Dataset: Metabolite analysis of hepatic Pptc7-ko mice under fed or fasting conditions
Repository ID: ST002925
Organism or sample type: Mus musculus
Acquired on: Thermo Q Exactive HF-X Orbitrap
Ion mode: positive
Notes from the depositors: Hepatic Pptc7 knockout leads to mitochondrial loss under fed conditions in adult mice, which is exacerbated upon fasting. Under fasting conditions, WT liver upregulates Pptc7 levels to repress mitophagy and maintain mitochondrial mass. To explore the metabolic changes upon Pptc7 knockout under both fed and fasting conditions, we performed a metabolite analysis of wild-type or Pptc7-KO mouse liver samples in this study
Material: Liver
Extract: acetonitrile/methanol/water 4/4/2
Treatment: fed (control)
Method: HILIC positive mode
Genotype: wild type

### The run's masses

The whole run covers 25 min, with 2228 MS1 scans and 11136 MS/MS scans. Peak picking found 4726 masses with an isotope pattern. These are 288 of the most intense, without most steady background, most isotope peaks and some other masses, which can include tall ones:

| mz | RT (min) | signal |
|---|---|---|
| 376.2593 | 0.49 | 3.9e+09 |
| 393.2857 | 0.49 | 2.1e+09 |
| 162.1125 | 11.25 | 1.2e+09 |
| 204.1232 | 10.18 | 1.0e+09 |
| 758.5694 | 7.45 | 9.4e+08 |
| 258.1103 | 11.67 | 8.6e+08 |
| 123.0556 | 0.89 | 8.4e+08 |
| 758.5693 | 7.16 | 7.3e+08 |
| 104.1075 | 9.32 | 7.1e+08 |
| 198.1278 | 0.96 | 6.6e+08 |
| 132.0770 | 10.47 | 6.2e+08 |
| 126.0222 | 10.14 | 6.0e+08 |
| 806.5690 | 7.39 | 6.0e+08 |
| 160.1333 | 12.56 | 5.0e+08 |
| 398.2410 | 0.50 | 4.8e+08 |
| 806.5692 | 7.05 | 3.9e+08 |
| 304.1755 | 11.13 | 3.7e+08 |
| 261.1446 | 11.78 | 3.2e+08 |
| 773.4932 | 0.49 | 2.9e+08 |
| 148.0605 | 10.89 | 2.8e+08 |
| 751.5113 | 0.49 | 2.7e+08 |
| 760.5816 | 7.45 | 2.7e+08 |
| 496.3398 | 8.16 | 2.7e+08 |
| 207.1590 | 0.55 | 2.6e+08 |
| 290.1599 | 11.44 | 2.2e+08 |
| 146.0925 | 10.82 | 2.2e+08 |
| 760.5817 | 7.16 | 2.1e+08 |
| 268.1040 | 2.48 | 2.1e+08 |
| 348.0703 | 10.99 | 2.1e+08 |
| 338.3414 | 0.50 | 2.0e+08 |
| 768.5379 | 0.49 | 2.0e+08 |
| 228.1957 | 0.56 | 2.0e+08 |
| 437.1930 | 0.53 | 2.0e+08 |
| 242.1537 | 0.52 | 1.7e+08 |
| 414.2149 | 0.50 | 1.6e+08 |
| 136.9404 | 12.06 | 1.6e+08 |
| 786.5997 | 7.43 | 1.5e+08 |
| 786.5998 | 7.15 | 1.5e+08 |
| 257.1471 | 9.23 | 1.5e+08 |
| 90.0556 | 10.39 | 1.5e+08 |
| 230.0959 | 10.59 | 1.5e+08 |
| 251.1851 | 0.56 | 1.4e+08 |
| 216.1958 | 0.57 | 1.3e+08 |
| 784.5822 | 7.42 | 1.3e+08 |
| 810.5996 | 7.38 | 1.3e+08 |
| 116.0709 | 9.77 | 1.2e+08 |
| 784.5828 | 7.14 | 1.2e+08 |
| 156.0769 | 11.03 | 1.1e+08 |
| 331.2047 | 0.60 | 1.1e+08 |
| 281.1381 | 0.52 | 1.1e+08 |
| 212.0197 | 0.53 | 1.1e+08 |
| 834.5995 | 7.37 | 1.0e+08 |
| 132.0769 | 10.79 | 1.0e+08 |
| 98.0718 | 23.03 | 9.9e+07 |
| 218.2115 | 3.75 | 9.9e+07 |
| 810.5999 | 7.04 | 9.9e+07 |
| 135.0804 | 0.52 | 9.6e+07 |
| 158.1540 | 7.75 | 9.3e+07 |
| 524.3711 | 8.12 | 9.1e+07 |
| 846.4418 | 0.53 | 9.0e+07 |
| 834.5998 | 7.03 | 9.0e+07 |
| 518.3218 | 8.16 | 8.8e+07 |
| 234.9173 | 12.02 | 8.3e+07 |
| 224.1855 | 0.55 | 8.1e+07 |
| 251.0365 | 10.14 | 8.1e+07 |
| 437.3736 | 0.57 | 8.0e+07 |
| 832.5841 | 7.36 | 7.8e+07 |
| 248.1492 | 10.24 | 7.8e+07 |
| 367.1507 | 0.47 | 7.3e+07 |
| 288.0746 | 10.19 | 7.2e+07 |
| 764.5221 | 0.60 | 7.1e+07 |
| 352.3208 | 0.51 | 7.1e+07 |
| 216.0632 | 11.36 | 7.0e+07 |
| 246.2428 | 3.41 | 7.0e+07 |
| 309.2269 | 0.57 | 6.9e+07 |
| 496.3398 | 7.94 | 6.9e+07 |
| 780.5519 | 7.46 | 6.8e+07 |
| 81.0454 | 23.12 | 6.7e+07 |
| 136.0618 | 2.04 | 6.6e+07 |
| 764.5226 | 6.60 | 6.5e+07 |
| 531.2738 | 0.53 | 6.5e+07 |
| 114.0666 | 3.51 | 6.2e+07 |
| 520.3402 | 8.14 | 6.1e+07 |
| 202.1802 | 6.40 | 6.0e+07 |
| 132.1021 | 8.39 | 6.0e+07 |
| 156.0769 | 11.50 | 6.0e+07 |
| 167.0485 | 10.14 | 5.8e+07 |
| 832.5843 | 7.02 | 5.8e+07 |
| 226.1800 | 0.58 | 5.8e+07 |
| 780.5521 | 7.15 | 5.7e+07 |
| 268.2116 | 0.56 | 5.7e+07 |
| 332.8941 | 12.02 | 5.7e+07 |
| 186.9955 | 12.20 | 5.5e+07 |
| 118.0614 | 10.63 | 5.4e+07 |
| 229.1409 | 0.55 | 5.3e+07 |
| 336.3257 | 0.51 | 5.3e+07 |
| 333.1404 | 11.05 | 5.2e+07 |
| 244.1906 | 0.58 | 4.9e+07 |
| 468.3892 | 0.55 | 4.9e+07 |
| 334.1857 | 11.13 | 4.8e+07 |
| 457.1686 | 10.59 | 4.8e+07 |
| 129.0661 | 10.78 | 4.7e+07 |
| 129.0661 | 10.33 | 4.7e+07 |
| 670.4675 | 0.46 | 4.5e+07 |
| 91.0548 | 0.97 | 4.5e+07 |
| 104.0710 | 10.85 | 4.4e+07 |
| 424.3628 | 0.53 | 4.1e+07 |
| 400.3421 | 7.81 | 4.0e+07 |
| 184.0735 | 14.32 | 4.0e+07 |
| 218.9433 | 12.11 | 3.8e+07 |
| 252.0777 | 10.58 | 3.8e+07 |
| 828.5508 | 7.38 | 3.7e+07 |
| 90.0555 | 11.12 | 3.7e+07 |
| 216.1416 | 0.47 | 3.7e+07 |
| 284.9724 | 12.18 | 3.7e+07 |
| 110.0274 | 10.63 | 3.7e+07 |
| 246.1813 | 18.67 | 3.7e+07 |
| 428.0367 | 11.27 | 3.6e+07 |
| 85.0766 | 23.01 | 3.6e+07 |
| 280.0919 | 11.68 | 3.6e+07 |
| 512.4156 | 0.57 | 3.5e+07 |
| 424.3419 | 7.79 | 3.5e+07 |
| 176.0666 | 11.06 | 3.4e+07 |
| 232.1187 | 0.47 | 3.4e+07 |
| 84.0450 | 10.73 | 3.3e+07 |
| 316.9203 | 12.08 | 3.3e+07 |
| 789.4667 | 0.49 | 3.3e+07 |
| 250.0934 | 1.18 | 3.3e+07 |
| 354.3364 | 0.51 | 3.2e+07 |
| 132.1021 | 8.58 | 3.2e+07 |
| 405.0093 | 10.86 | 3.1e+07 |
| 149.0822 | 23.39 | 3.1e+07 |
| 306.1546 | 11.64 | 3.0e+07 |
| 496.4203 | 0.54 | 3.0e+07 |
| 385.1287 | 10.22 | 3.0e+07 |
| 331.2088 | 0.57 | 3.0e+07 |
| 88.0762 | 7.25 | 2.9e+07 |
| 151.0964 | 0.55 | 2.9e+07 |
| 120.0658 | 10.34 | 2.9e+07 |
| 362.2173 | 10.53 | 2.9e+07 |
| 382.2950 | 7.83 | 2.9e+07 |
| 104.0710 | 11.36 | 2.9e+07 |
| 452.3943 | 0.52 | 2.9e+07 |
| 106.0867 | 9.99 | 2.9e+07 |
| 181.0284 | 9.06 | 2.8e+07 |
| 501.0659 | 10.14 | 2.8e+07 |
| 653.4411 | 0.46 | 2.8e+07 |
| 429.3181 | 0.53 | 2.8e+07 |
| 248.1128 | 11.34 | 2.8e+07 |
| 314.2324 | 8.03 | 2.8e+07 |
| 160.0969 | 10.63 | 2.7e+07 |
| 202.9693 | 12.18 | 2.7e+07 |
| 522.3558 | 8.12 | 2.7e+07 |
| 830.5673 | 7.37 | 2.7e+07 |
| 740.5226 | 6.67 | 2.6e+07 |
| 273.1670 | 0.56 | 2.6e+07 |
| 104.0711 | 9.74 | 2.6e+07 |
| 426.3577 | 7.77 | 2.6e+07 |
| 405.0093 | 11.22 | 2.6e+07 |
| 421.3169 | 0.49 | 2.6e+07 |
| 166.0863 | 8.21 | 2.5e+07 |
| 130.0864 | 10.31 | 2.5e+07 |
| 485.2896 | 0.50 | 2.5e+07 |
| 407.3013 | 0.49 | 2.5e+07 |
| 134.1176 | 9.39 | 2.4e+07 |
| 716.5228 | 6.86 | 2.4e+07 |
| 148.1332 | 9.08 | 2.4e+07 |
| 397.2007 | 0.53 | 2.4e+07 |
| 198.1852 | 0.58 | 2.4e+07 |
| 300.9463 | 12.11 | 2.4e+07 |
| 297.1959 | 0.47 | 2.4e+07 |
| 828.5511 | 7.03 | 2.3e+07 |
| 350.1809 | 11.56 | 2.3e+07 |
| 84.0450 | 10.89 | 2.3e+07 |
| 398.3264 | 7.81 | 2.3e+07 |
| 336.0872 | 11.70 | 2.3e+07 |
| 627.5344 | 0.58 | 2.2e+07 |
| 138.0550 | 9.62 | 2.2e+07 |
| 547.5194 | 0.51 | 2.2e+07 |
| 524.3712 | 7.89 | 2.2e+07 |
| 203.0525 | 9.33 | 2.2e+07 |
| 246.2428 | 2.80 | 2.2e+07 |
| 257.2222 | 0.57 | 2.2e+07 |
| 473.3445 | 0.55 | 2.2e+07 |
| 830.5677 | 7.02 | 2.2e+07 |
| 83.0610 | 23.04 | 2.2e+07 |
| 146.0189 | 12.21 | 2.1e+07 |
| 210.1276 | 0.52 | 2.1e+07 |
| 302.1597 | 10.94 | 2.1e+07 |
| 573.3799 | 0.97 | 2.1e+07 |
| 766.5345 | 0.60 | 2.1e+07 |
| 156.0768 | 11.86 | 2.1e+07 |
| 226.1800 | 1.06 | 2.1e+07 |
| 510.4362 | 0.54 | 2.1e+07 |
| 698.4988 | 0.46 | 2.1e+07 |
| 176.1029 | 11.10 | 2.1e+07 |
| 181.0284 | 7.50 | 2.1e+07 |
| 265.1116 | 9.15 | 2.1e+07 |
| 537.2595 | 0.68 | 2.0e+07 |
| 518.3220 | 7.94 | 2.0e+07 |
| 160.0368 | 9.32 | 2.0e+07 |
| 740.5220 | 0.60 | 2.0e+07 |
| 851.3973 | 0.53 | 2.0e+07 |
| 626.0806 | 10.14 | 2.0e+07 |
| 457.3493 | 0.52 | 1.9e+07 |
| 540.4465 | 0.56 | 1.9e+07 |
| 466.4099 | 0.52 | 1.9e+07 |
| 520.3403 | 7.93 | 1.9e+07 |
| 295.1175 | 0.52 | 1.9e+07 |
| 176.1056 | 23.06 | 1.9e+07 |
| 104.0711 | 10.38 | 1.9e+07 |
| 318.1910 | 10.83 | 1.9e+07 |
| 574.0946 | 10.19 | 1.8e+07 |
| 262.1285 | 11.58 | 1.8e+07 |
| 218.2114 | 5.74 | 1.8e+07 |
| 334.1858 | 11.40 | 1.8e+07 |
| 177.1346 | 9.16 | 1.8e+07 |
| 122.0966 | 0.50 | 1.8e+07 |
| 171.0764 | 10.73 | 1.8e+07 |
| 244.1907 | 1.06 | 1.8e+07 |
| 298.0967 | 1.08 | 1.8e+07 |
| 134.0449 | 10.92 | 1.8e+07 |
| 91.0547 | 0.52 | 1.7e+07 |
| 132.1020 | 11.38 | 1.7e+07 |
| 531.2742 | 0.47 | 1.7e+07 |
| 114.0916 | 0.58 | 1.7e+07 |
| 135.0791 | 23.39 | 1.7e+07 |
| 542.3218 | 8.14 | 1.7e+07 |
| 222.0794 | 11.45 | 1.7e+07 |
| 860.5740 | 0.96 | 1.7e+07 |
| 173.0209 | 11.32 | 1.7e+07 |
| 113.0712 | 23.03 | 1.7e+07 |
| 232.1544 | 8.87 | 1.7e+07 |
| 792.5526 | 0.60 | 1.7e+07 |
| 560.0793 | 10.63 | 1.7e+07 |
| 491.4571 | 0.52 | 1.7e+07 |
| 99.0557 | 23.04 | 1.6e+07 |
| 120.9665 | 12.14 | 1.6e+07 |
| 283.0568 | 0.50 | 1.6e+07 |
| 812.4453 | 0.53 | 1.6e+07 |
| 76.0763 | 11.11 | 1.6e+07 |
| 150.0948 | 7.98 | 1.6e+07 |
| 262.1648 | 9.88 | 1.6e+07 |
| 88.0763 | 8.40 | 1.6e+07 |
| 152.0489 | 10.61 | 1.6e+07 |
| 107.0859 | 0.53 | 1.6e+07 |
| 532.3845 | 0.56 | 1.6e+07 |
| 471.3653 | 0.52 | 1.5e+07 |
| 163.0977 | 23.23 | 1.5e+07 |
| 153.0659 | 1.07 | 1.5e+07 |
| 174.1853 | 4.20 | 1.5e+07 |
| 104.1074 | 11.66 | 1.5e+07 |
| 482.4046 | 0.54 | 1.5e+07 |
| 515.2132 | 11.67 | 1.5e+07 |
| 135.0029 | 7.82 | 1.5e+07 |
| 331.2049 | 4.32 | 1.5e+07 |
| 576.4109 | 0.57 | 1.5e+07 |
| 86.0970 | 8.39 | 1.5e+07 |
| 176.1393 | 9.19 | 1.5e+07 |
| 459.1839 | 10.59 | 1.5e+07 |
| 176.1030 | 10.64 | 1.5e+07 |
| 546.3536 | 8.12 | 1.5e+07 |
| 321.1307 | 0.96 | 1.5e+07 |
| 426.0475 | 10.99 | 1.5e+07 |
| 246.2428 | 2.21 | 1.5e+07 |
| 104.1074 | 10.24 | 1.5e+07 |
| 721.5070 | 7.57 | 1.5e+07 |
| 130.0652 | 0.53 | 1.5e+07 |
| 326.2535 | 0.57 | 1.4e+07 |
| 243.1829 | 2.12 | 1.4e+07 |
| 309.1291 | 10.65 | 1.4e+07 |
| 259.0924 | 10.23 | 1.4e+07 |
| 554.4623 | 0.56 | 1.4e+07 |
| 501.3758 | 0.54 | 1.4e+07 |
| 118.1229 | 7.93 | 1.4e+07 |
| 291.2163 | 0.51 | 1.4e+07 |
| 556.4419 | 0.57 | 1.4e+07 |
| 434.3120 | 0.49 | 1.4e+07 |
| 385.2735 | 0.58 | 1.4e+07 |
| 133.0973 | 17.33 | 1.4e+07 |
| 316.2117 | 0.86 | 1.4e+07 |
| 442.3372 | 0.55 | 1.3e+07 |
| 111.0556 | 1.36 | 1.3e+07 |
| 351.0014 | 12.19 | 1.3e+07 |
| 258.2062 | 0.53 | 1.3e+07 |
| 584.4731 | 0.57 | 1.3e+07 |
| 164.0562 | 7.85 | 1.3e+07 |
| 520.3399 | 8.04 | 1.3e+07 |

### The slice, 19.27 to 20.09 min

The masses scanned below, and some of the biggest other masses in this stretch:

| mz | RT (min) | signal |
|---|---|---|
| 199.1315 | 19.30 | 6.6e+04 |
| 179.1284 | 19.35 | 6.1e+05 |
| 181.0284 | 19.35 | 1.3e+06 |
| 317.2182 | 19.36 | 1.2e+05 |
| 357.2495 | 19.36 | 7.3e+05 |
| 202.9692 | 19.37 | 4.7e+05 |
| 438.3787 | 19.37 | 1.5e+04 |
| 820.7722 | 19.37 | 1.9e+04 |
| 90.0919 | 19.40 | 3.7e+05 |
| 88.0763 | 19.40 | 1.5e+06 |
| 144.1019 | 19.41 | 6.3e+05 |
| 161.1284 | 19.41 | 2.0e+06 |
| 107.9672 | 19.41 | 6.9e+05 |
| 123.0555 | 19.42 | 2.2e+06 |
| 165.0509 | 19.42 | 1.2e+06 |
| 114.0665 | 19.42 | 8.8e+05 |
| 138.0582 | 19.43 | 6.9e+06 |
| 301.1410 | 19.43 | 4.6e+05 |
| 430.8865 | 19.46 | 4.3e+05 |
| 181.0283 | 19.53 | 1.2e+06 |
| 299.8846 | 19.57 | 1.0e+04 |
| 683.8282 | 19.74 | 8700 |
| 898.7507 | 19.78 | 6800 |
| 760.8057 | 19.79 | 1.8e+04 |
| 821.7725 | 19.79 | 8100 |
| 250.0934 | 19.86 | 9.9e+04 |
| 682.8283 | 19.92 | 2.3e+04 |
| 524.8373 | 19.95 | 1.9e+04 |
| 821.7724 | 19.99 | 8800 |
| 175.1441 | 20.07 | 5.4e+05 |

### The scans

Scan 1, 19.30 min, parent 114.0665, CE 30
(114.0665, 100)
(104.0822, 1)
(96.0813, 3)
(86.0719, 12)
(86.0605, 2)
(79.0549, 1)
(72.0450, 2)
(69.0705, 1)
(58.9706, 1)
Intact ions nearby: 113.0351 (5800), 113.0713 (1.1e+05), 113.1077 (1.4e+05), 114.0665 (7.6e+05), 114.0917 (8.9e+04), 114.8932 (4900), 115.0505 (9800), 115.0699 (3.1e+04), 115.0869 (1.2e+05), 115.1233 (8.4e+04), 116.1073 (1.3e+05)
Tentatively Creatinine, CN1CC(=O)NC1=N or a related isomer (C4H7N3O, [M+H]+). Confidence 0.53.
Ranked candidates:
- Creatinine, CN1CC(=O)NC1=N as [M+H]+ 0.37
- Creatine, CN(CC(=O)O)C(=N)N as [M+H-H2O]+ 0.07
- something else 0.56
Peaks:
- 72.0450 C3H6NO+ loss of CH2N2
- 86.0719 C3H8N3+ loss of CO
- 114.0665 precursor

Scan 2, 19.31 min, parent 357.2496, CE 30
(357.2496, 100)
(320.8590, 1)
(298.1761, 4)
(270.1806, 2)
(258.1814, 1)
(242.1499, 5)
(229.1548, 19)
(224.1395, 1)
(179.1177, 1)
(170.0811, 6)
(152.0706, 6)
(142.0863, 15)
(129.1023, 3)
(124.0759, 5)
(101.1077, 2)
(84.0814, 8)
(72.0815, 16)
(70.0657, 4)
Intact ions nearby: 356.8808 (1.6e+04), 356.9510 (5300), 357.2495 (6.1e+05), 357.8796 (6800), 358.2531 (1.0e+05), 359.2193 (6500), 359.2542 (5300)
Ion C17H33N4O4+, likely [M+H]+ of C17H32N4O4; structure open. This spectrum alone may not be enough to confirm it. Confidence 0.70.
Peaks:
- 70.0657 C4H8N+
- 72.0815 C4H10N+
- 84.0814 C5H10N+
- 101.1077 C5H13N2+
- 124.0759 C7H10NO+
- 129.1023 C6H13N2O+
- 142.0863 C7H12NO2+
- 152.0706 C8H10NO2+
- 170.0811 C8H12NO3+
- 179.1177 C10H15N2O+
- 224.1395 C11H18N3O2+
- 229.1548 C11H21N2O3+
- 242.1499 C11H20N3O3+
- 258.1814 C12H24N3O3+ loss of C5H9NO
- 357.2496 precursor

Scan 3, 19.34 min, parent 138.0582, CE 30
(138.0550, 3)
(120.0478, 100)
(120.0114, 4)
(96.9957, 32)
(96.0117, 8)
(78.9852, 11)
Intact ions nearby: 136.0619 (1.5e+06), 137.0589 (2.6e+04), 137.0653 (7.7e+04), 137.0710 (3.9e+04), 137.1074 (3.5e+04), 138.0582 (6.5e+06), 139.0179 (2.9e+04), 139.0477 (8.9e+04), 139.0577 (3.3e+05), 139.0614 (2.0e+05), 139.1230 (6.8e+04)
Neutral losses: H2O to 120.0478, C3H9N to 78.9852.

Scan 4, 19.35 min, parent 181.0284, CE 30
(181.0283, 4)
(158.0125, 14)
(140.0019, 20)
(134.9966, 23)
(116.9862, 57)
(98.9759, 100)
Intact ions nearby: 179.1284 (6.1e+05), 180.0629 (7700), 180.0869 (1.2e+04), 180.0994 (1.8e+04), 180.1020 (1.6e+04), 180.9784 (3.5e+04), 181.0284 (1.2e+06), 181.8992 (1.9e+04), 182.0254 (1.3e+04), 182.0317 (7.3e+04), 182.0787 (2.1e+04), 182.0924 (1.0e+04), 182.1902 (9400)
Likely calcium adduct ion: CaC6H9N2O2+. Confidence 0.89.

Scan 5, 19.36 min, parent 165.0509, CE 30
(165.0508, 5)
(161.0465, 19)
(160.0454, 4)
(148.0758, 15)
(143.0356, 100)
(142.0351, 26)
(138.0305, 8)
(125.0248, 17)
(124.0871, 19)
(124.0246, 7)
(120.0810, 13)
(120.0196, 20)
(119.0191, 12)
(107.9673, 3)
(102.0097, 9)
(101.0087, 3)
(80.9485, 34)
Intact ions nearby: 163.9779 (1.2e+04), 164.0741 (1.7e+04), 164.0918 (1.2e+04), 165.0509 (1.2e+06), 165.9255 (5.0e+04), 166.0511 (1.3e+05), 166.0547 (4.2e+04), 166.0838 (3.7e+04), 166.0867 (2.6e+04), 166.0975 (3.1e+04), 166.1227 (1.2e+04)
Likely magnesium adduct ion: MgC6H9N2O2+. This scan alone may not settle the call. Confidence 0.92.

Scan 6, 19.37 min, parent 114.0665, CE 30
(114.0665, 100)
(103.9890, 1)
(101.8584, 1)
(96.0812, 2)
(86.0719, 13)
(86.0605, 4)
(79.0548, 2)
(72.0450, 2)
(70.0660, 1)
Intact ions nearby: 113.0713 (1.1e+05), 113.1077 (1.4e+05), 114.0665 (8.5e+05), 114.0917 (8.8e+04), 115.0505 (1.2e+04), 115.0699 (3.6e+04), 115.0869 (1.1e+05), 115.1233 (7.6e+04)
Tentatively Creatinine, CN1CC(=O)NC1=N or a related isomer (C4H7N3O, [M+H]+). Confidence 0.51.
Ranked candidates:
- Creatinine, CN1CC(=O)NC1=N as [M+H]+ 0.36
- Creatine, CN(CC(=O)O)C(=N)N as [M+H-H2O]+ 0.07
- something else 0.57
Peaks:
- 72.0450 C3H6NO+ loss of CH2N2
- 86.0719 C3H8N3+ loss of CO
- 114.0665 precursor

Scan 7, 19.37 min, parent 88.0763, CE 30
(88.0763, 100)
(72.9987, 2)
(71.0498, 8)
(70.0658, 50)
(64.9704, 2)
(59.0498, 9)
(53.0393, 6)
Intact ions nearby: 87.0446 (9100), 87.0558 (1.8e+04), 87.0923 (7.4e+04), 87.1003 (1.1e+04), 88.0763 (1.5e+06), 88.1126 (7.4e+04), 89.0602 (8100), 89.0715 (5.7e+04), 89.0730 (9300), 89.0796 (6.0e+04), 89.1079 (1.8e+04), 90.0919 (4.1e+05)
Ion C4H10NO+, likely [M+H]+ of C4H9NO; structure open. Confidence 0.87.
Ranked candidates for C4H9NO [M+H]+:
- 3-aminobut-3-en-2-ol, C=C(N)C(C)O 0.12
- 1-aminobut-3-en-1-ol, C=CCC(N)O 0.04
- 2-methylazetidin-2-ol, CC1(O)CCN1 0.04
- something else 0.80
Peaks:
- 53.0393 C4H5+ loss of H2O + NH3
- 59.0498 C3H7O+ loss of CH3N
- 70.0658 C4H8N+ loss of H2O
- 71.0498 C4H7O+ loss of NH3
- 88.0763 precursor

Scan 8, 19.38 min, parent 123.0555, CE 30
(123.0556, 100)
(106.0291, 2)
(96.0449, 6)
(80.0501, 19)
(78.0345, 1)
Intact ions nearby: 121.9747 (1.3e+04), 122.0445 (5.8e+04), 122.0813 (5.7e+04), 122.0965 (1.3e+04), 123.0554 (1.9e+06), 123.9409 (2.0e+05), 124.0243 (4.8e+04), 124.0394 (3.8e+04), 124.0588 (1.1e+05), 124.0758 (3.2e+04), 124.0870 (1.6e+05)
Tentatively Nicotinamide, NC(=O)c1cccnc1 (C6H6N2O, [M+H]+). Confidence 0.64.
Ranked candidates for C6H6N2O [M+H]+:
- Nicotinamide, NC(=O)c1cccnc1 0.64
- something else 0.36
Peaks:
- 80.0501 C5H6N+ loss of HNCO
- 96.0449 C5H6NO+ loss of HCN
- 106.0291 C6H4NO+ loss of NH3
- 123.0556 precursor

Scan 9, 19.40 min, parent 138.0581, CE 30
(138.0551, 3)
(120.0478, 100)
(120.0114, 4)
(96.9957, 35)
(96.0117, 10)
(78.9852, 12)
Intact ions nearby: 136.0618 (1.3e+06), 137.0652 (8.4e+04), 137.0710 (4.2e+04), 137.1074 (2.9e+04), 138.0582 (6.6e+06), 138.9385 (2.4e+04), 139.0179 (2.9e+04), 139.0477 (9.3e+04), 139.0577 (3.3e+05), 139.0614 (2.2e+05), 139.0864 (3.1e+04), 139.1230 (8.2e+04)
Neutral losses: H2O to 120.0478, C3H9N to 78.9852.

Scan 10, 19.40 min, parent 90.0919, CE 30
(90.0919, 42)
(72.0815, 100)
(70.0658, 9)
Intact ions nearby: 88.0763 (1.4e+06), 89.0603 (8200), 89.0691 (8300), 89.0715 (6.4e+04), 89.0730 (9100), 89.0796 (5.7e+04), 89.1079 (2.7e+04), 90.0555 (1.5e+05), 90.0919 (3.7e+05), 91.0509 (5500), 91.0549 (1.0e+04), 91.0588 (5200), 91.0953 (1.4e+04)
Ion C4H12NO+, likely [M+H]+ of C4H11NO; structure open. Confidence 0.82.
Ranked candidates for C4H11NO [M+H]+:
- Dimethylethanolamine, CN(C)CCO 0.48
- 2-(ethylamino)ethanol, CCNCCO 0.04
- something else 0.48
Peaks:
- 72.0815 C4H10N+ loss of H2O
- 90.0919 precursor

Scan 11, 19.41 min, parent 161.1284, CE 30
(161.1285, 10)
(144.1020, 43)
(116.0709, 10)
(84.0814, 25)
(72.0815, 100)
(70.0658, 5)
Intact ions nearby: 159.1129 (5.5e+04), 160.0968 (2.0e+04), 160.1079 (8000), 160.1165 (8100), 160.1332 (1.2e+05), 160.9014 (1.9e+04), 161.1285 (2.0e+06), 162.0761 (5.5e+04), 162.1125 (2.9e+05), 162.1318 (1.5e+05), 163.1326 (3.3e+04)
Ion formula C7H17N2O2+; adduct and structure open. Confidence 1.00.
Peaks:
- 70.0658 C4H8N+ loss of C3H9NO2
- 72.0815 C4H10N+ loss of C3H7NO2
- 84.0814 C5H10N+ loss of C2H7NO2
- 116.0709 C5H10NO2+ loss of C2H7N
- 144.1020 C7H14NO2+ loss of NH3
- 161.1285 precursor

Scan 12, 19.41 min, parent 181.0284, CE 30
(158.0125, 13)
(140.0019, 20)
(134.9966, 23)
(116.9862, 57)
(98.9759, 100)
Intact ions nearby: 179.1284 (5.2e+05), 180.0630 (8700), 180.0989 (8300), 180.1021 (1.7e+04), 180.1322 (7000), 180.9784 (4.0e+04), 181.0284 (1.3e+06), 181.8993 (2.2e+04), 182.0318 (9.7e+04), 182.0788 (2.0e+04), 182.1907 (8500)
Likely calcium adduct ion: CaC6H9N2O2+. Confidence 0.89.

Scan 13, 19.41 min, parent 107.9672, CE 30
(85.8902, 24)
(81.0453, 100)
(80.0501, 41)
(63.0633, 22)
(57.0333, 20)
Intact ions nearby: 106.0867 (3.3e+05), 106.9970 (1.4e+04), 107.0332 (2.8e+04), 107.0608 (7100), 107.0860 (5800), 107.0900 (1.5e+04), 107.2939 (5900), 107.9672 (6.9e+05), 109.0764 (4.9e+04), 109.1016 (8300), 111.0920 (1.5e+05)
No confident match or formula.

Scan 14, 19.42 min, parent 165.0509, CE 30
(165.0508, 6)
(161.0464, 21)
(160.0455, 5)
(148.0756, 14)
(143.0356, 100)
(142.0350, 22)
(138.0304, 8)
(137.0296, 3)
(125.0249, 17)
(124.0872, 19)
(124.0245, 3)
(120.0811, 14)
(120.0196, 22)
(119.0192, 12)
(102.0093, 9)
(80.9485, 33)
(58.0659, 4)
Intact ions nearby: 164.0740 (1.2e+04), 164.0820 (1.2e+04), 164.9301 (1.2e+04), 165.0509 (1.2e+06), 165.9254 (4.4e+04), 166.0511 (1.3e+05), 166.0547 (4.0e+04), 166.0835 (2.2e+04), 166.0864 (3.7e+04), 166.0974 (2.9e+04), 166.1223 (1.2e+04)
Likely magnesium adduct ion: MgC6H9N2O2+. This scan alone may not settle the call. Confidence 0.92.

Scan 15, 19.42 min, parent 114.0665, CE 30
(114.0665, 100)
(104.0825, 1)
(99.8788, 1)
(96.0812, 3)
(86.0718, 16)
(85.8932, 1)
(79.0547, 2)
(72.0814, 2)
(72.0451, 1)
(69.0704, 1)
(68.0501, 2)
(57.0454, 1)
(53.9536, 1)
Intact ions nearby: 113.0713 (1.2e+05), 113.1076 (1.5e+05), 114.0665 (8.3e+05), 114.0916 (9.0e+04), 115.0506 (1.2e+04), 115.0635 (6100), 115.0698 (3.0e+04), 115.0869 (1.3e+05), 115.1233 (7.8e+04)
Tentatively Creatinine, CN1CC(=O)NC1=N or a related isomer (C4H7N3O, [M+H]+). Confidence 0.52. Likely class: Carboxylic acids and derivatives.
Ranked candidates:
- Creatinine, CN1CC(=O)NC1=N as [M+H]+ 0.37
- Creatine, CN(CC(=O)O)C(=N)N as [M+H-H2O]+ 0.07
- something else 0.56
Peaks:
- 57.0454 C2H5N2+ loss of C2H3NO
- 72.0451 C3H6NO+ loss of CH2N2
- 86.0718 C3H8N3+ loss of CO
- 114.0665 precursor

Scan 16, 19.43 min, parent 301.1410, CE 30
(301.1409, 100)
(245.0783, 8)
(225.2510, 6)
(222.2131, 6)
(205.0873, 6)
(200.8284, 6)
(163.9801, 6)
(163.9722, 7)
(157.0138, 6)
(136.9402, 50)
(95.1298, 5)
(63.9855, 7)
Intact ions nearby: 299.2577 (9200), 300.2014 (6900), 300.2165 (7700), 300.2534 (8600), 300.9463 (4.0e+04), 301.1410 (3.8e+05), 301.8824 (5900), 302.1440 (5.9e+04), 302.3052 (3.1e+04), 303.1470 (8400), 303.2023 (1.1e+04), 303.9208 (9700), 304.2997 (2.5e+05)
Neutral losses: C4H8 to 245.0783. Low-mass fragments fit 157.0138 C6H5O5+.

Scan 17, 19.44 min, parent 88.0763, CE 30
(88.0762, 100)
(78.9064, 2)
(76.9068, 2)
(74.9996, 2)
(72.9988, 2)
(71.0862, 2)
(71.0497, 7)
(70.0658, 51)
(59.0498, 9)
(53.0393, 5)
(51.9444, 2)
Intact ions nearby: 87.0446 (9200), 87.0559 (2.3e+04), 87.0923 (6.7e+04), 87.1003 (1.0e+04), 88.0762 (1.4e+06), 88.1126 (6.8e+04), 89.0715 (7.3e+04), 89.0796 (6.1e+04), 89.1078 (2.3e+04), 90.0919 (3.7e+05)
Neutral losses: NH3 to 71.0497, H2O to 70.0658. Low-mass fragments fit 71.0497 C4H7O+, 70.0658 C4H8N+, 59.0498 C3H7O+.

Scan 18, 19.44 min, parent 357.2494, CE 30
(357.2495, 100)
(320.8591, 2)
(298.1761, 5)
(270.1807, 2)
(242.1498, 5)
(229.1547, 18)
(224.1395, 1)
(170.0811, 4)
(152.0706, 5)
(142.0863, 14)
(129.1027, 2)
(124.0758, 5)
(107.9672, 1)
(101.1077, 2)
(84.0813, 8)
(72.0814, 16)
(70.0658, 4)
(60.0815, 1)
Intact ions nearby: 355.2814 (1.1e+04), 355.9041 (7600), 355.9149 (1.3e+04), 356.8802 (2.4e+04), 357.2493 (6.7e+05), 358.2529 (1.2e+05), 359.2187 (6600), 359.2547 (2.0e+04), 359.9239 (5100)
Ion formula probably C17H33N4O4+. This spectrum alone may not be enough to confirm it. Confidence 0.83.
Peaks:
- 60.0815 C3H10N+
- 70.0658 C4H8N+
- 72.0814 C4H10N+
- 84.0813 C5H10N+
- 101.1077 C5H13N2+
- 124.0758 C7H10NO+
- 129.1027 C6H13N2O+
- 142.0863 C7H12NO2+
- 152.0706 C8H10NO2+
- 170.0811 C8H12NO3+
- 224.1395 C11H18N3O2+
- 229.1547 C11H21N2O3+
- 357.2495 precursor

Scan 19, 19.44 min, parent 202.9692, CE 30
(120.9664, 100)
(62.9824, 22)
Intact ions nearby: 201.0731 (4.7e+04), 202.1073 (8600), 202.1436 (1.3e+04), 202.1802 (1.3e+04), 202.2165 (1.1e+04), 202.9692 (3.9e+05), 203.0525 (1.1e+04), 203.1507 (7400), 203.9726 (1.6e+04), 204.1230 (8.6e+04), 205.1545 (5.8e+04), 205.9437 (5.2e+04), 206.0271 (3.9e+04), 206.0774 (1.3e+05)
Likely salt cluster ion: C2H6O6PNa2+. Confidence 0.97.

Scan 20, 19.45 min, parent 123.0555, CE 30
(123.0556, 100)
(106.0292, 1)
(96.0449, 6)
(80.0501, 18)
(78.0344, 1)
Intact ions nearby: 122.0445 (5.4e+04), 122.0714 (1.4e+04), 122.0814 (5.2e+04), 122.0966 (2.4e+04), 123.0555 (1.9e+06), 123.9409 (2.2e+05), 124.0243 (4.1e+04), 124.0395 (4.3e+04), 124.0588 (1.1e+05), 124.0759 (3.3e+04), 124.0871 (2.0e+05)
Tentatively Nicotinamide, NC(=O)c1cccnc1 (C6H6N2O, [M+H]+). Confidence 0.64. Likely class: Pyridines and derivatives.
Ranked candidates for C6H6N2O [M+H]+:
- Nicotinamide, NC(=O)c1cccnc1 0.64
- something else 0.36
Peaks:
- 78.0344 C5H4N+ loss of CH3NO
- 80.0501 C5H6N+ loss of HNCO
- 96.0449 C5H6NO+ loss of HCN
- 106.0292 C6H4NO+ loss of NH3
- 123.0556 precursor

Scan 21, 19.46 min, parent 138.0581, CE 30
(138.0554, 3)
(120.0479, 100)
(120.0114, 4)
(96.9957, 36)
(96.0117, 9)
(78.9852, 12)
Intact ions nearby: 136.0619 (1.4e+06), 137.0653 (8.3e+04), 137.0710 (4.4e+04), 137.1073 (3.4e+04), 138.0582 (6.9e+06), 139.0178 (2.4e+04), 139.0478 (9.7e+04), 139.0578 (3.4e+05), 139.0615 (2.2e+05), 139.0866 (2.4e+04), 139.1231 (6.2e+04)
Neutral losses: H2O to 120.0479, C3H9N to 78.9852.

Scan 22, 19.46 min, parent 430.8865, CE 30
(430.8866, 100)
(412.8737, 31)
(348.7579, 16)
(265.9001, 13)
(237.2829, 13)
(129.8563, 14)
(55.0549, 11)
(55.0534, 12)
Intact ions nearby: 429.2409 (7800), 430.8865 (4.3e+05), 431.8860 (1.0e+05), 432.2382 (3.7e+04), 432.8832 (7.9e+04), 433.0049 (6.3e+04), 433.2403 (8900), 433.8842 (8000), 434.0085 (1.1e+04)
Reads as inorganic or metal-containing ion. Confidence 0.65.

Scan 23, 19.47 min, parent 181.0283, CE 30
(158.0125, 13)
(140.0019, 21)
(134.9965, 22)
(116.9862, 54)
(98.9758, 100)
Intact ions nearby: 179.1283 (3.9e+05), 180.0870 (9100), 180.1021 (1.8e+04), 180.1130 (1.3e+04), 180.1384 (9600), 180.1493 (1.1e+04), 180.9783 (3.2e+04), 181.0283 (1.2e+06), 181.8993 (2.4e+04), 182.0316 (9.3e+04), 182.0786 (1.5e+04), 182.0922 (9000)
Likely calcium adduct ion: CaC6H9N2O2+. Confidence 0.89.

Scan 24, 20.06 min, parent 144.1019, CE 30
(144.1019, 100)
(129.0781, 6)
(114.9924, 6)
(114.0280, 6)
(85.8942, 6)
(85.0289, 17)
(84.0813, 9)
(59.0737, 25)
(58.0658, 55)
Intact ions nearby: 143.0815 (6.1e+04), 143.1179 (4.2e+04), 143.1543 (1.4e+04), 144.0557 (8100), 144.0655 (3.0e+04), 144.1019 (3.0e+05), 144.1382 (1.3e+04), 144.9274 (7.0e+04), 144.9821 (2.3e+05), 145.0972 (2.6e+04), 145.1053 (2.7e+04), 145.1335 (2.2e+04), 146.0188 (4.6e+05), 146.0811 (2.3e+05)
Ion formula C7H14NO2+; adduct and structure open. Confidence 1.00.
Ranked candidates for C7H14NO2 [M]+:
- trimethyl-(2-oxooxolan-3-yl)azanium, C[N+](C)(C)C1CCOC1=O 0.15
- 4-(trimethylammonio)but-2-enoate, C[N+](C)(C)CC=CC(=O)O 0.07
- something else 0.78
Peaks:
- 58.0658 C3H8N+ loss of C4H6O2
- 84.0813 C5H10N+ loss of C2H4O2
- 85.0289 C4H5O2+ loss of C3H9N
- 144.1019 precursor

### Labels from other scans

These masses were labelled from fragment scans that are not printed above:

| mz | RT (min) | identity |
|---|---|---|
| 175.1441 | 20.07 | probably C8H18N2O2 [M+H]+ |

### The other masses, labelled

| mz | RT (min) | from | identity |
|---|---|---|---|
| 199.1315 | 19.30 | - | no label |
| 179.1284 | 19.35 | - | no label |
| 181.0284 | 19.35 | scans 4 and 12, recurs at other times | probably a calcium adduct ion (perhaps background, or a peak's tail) |
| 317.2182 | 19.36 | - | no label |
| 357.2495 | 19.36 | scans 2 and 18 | probably C17H32N4O4 [M+H]+ |
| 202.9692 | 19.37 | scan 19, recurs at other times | probably a salt cluster ion (perhaps background, or a peak's tail) |
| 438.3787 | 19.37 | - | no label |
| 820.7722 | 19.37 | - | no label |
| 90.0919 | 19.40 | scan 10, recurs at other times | probably C4H11NO [M+H]+ (perhaps background, or a peak's tail) |
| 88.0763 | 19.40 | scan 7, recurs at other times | probably C4H9NO [M+H]+ (perhaps background, or a peak's tail) |
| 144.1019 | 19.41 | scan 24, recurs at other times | C7H14NO2+ (perhaps background, or a peak's tail) |
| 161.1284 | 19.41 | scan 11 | C7H17N2O2+ |
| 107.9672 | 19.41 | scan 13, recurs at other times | no label (perhaps background, or a peak's tail) |
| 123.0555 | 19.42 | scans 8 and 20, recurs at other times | tentatively Nicotinamide, C6H6N2O [M+H]+ (perhaps background, or a peak's tail) |
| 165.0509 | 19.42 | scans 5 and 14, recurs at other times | probably a magnesium adduct ion (perhaps background, or a peak's tail) |
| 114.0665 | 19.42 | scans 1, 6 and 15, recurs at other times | tentatively Creatinine or an isomer, C4H7N3O [M+H]+ (perhaps background, or a peak's tail) |
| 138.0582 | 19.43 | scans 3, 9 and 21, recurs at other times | no label (perhaps background, or a peak's tail) |
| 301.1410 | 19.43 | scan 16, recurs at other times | no label (perhaps background, or a peak's tail) |
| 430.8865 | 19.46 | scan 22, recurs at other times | probably an inorganic or metal-containing ion (perhaps background, or a peak's tail) |
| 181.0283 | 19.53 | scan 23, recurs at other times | probably a calcium adduct ion (perhaps background, or a peak's tail) |
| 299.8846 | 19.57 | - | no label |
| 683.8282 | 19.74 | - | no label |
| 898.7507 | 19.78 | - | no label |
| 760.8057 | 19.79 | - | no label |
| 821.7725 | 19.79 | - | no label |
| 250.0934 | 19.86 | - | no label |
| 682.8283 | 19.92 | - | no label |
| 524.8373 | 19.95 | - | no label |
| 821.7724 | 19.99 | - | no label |